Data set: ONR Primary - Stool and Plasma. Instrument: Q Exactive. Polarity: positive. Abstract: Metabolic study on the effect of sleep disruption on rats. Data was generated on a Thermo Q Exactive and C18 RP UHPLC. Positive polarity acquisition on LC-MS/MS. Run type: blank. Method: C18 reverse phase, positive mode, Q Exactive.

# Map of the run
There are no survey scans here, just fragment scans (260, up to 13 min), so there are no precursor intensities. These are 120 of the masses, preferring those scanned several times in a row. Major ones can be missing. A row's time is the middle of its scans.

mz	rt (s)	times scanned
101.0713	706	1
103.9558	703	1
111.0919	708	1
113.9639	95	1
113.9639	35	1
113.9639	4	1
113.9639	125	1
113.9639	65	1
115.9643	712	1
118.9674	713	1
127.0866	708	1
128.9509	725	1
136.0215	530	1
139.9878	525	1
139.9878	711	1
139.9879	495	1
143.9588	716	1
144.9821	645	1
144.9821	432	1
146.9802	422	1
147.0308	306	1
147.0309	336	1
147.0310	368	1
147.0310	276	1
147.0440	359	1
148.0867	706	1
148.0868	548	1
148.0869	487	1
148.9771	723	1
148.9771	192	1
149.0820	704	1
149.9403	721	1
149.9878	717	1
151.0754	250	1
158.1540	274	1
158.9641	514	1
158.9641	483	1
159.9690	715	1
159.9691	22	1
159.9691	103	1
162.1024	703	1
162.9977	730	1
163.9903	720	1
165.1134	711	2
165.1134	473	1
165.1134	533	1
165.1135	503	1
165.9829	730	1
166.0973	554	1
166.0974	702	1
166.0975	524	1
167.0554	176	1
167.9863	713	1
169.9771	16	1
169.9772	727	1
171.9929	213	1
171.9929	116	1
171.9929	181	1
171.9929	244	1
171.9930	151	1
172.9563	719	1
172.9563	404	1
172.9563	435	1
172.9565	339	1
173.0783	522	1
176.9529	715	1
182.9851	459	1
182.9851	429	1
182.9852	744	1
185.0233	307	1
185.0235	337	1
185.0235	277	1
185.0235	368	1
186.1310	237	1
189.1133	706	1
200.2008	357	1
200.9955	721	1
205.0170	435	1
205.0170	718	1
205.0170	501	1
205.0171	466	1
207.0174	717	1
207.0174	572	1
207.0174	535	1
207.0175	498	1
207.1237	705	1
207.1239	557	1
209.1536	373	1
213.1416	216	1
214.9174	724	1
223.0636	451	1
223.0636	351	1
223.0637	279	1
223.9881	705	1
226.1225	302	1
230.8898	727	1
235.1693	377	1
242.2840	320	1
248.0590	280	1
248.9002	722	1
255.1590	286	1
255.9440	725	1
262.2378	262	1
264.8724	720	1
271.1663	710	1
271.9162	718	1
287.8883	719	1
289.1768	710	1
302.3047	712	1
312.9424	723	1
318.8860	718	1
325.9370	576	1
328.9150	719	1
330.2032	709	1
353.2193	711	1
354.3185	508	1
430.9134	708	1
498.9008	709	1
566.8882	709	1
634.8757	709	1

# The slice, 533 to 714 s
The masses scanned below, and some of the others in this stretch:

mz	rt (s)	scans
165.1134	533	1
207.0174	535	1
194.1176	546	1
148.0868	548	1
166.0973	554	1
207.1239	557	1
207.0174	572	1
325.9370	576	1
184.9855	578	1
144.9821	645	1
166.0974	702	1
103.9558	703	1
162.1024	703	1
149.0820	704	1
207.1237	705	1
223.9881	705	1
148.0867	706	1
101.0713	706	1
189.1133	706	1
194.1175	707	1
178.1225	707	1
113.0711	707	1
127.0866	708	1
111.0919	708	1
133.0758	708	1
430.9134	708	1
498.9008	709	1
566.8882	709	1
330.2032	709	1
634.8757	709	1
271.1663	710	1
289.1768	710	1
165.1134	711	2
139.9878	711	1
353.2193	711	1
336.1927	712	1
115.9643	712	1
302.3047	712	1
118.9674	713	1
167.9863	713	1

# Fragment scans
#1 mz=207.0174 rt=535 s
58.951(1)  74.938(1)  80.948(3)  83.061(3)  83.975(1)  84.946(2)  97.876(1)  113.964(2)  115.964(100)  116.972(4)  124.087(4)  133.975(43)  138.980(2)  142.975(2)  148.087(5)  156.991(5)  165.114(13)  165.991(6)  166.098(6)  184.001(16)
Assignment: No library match. Formula: undetermined.

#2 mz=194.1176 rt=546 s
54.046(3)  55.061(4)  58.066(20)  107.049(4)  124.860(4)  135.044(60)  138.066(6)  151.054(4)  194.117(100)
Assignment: Tentatively (4-carboxyphenyl)methyl-trimethylazanium, C[N+](C)(C)Cc1ccc(C(=O)O)cc1 (C11H16NO2, [M]+).
Chance of each structure for C11H16NO2 [M]+: (4-carboxyphenyl)methyl-trimethylazanium, C[N+](C)(C)Cc1ccc(C(=O)O)cc1 0.56; (3-carboxyphenyl)methyl-trimethylazanium, C[N+](C)(C)Cc1cccc(C(=O)O)c1 0.06; something else 0.38
Peaks: 58.066 = C3H8N+; 107.049 = C7H7O+; 135.044 = C8H7O2+; 194.117 = C11H16NO2+ (precursor)

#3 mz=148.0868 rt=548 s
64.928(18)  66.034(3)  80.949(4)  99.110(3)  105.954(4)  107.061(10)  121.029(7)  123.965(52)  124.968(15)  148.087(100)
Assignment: Best ion formula, uncertain: C8H10N3+.

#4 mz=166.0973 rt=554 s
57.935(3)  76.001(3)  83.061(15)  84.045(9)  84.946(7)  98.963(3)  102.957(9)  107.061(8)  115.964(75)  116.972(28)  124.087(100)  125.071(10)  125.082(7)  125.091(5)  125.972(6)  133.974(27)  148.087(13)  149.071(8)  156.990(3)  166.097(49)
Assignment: The ion is C8H12N3O+. A better scan would help confirm this.

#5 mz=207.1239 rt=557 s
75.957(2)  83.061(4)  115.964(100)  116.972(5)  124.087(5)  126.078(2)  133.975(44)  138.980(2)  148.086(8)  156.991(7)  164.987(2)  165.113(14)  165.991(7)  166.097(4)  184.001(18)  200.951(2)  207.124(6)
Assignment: The ion is C10H15N4O+. A better scan would help confirm this. Much of the strong signal is not assigned to this ion.

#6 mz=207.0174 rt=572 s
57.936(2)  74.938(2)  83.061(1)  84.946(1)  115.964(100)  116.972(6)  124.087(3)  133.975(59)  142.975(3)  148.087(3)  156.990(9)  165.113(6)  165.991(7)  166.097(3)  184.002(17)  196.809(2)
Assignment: Reads as inorganic or metal-containing ion. A better scan would help confirm this.

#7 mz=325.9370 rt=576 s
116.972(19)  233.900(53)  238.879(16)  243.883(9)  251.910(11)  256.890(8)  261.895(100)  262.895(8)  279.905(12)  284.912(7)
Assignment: Reads as inorganic or metal-containing ion.

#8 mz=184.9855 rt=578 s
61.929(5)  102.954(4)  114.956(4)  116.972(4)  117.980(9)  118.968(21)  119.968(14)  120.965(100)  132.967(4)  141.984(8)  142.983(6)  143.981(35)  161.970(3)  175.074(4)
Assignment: Reads as inorganic or metal-containing ion.

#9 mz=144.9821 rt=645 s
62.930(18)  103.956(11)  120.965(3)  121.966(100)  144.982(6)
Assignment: Reads as inorganic or metal-containing ion.

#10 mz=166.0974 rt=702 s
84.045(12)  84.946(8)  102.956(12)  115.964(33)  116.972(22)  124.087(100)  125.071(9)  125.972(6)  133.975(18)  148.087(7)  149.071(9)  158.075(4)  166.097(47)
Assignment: Likely formula C8H11N3O ([M+H]+, ion C8H12N3O+). A better scan would help confirm this.
Chance of each structure for C8H11N3O [M+H]+: N-(4,6-dimethylpyrimidin-2-yl)acetamide, CC(=O)Nc1nc(C)cc(C)n1 0.06; N-(2,6-dimethylpyrimidin-4-yl)acetamide, CC(=O)Nc1cc(C)nc(C)n1 (in silico) 0.03; 1-(4,6-dimethyl-1,3,5-triazin-2-yl)propan-2-one, CC(=O)Cc1nc(C)nc(C)n1 0.03; something else 0.88
Peaks: 84.045 = C4H6NO+; 124.087 = C6H10N3+; 125.071 = C6H9N2O+; 148.087 = C8H10N3+; 149.071 = C8H9N2O+; 166.097 = C8H12N3O+ (precursor)

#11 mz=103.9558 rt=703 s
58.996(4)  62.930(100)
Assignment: Reads as inorganic or metal-containing ion. A better scan would help confirm this.

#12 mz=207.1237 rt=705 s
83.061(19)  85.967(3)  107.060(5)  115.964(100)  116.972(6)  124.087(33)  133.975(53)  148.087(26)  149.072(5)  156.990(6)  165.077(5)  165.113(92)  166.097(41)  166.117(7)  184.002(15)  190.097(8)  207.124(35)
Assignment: The ion is C10H15N4O+.
Peaks: 83.061 = C4H7N2+; 107.060 = C6H7N2+; 124.087 = C6H10N3+; 148.087 = C8H10N3+; 149.072 = C8H9N2O+; 165.077 = C7H9N4O+; 165.113 = C8H13N4+; 166.097 = C8H12N3O+; 207.124 = C10H15N4O+ (precursor)

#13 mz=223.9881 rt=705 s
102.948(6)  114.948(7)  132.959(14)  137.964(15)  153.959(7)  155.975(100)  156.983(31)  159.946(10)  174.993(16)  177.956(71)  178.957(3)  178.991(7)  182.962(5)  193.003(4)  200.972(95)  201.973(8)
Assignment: Reads as inorganic or metal-containing ion.

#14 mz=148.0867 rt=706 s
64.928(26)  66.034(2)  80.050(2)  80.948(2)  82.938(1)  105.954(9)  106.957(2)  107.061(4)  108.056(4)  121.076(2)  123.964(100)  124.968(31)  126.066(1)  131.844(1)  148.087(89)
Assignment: Best ion formula, uncertain: C8H10N3+. Much of the strong signal is not assigned to this ion.

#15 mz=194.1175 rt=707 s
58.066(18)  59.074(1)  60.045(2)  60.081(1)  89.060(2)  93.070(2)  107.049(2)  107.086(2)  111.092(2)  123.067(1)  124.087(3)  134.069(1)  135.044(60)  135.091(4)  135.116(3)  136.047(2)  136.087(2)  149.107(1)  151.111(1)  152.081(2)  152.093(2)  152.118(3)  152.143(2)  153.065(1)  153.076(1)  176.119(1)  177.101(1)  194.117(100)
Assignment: Tentatively (4-carboxyphenyl)methyl-trimethylazanium, C[N+](C)(C)Cc1ccc(C(=O)O)cc1 (C11H16NO2, [M]+).
Chance of each structure for C11H16NO2 [M]+: (4-carboxyphenyl)methyl-trimethylazanium, C[N+](C)(C)Cc1ccc(C(=O)O)cc1 0.54; (3-carboxyphenyl)methyl-trimethylazanium, C[N+](C)(C)Cc1cccc(C(=O)O)c1 0.06; something else 0.40
Peaks: 58.066 = C3H8N+; 107.049 = C7H7O+; 135.044 = C8H7O2+; 135.116 = C10H15+; 194.117 = C11H16NO2+ (precursor)

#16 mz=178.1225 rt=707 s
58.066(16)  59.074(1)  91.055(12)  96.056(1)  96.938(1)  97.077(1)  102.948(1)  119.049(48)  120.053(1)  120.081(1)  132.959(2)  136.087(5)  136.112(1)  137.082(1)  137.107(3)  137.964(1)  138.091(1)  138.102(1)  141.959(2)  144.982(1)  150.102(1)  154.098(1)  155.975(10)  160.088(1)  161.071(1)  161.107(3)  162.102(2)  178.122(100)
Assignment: Likely formula C11H16NO ([M]+, ion C11H16NO+).
Chance of each structure for C11H16NO [M]+: trimethyl(phenacyl)azanium, C[N+](C)(C)CC(=O)c1ccccc1 0.15; (2-formylphenyl)methyl-trimethylazanium, C[N+](C)(C)Cc1ccccc1C=O 0.13; (4-formylphenyl)methyl-trimethylazanium, C[N+](C)(C)Cc1ccc(C=O)cc1 0.04; something else 0.68
Peaks: 58.066 = C3H8N+; 91.055 = C7H7+; 119.049 = C8H7O+; 178.122 = C11H16NO+ (precursor)

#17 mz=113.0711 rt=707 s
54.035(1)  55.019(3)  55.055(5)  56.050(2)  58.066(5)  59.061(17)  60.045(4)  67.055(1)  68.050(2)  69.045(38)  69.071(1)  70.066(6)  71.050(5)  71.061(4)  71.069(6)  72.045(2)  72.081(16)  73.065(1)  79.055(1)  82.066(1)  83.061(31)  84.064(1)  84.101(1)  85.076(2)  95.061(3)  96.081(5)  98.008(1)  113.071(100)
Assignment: Likely formula C5H8N2O ([M+H]+, ion C5H9N2O+).
Chance of each structure for C5H8N2O [M+H]+: OCCn1ccnc1 0.17; something else 0.83
Peaks: 55.019 = C3H3O+; 55.055 = C4H7+; 56.050 = C3H6N+; 58.066 = C3H8N+; 59.061 = C2H7N2+; 60.045 = C2H6NO+; 68.050 = C4H6N+; 69.045 = C3H5N2+; 70.066 = C4H8N+; 71.061 = C3H7N2+; 72.045 = C3H6NO+; 83.061 = C4H7N2+; 85.076 = C4H9N2+; 95.061 = C5H7N2+; 113.071 = C5H9N2O+ (precursor)

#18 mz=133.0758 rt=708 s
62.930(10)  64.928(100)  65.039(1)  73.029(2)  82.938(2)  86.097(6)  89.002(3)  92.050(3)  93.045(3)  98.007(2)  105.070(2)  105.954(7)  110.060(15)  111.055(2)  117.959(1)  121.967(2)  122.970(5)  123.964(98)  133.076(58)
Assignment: Best ion formula, uncertain: C8H9N2+. Possibly formed in the source. Much of the strong signal is not assigned to this ion.

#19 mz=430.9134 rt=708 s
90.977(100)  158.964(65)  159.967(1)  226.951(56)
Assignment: Reads as salt cluster ion.

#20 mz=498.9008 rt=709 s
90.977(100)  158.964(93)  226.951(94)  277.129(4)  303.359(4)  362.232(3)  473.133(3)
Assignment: Reads as salt cluster ion.

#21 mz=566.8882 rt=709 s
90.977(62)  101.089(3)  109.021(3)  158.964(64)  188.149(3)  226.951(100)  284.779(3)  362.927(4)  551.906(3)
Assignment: Reads as salt cluster ion.

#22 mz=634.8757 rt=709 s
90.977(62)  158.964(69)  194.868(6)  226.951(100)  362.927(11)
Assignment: Reads as salt cluster ion.

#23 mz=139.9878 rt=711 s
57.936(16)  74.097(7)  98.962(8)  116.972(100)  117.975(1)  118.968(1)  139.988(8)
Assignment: Reads as inorganic or metal-containing ion. A better scan would help confirm this.

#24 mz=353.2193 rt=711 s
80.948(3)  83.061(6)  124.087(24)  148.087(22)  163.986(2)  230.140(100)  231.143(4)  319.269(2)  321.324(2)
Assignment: Best ion formula, uncertain: C18H25N8+. Another ion of the same compound would help confirm this.
Peaks: 83.061 = C4H7N2+; 124.087 = C6H10N3+; 148.087 = C8H10N3+; 230.140 = C12H16N5+

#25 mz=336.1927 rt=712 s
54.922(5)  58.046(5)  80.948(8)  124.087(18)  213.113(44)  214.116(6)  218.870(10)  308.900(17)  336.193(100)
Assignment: Likely formula C18H21N7 ([M+H]+, ion C18H22N7+). A better scan would help confirm this.
Peaks: 124.087 = C6H10N3+; 213.113 = C12H13N4+; 336.193 = C18H22N7+ (precursor)

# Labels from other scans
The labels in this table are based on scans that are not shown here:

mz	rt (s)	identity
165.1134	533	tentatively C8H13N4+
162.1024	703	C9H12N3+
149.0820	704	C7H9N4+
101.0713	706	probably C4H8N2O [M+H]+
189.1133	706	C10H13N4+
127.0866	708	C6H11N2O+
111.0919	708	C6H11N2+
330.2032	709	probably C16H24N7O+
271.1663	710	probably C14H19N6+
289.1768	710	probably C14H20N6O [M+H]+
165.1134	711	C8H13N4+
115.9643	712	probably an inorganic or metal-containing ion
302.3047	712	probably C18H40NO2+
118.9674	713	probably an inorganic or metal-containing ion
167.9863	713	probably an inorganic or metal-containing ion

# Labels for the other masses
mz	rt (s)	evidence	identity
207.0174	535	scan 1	unknown
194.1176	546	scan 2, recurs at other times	tentatively (4-carboxyphenyl)methyl-trimethylazanium, C11H16NO2 [M]+, usually a lab contaminant (perhaps background, or a peak's tail)
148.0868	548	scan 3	tentatively C8H10N3+
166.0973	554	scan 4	probably C8H12N3O+
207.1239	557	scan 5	probably C10H15N4O+ (the spectrum may be mixed)
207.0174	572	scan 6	probably an inorganic or metal-containing ion
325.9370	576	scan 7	probably an inorganic or metal-containing ion
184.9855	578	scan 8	probably an inorganic or metal-containing ion
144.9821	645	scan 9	probably an inorganic or metal-containing ion
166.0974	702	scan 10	probably C8H11N3O [M+H]+
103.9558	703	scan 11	probably an inorganic or metal-containing ion
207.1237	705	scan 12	C10H15N4O+
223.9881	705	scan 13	probably an inorganic or metal-containing ion
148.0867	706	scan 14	tentatively C8H10N3+ (the spectrum may be mixed)
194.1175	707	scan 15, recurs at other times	tentatively (4-carboxyphenyl)methyl-trimethylazanium, C11H16NO2 [M]+, usually a lab contaminant (perhaps background, or a peak's tail)
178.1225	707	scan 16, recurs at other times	probably C11H16NO [M]+ (perhaps background, or a peak's tail)
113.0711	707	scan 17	probably C5H8N2O [M+H]+
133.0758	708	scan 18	tentatively C8H9N2+ (the spectrum may be mixed)
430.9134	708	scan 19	probably a salt cluster ion
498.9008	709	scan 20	probably a salt cluster ion
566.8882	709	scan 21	probably a salt cluster ion
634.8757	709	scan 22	probably a salt cluster ion
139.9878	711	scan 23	probably an inorganic or metal-containing ion
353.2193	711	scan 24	tentatively C18H25N8+
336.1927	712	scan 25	probably C18H21N7 [M+H]+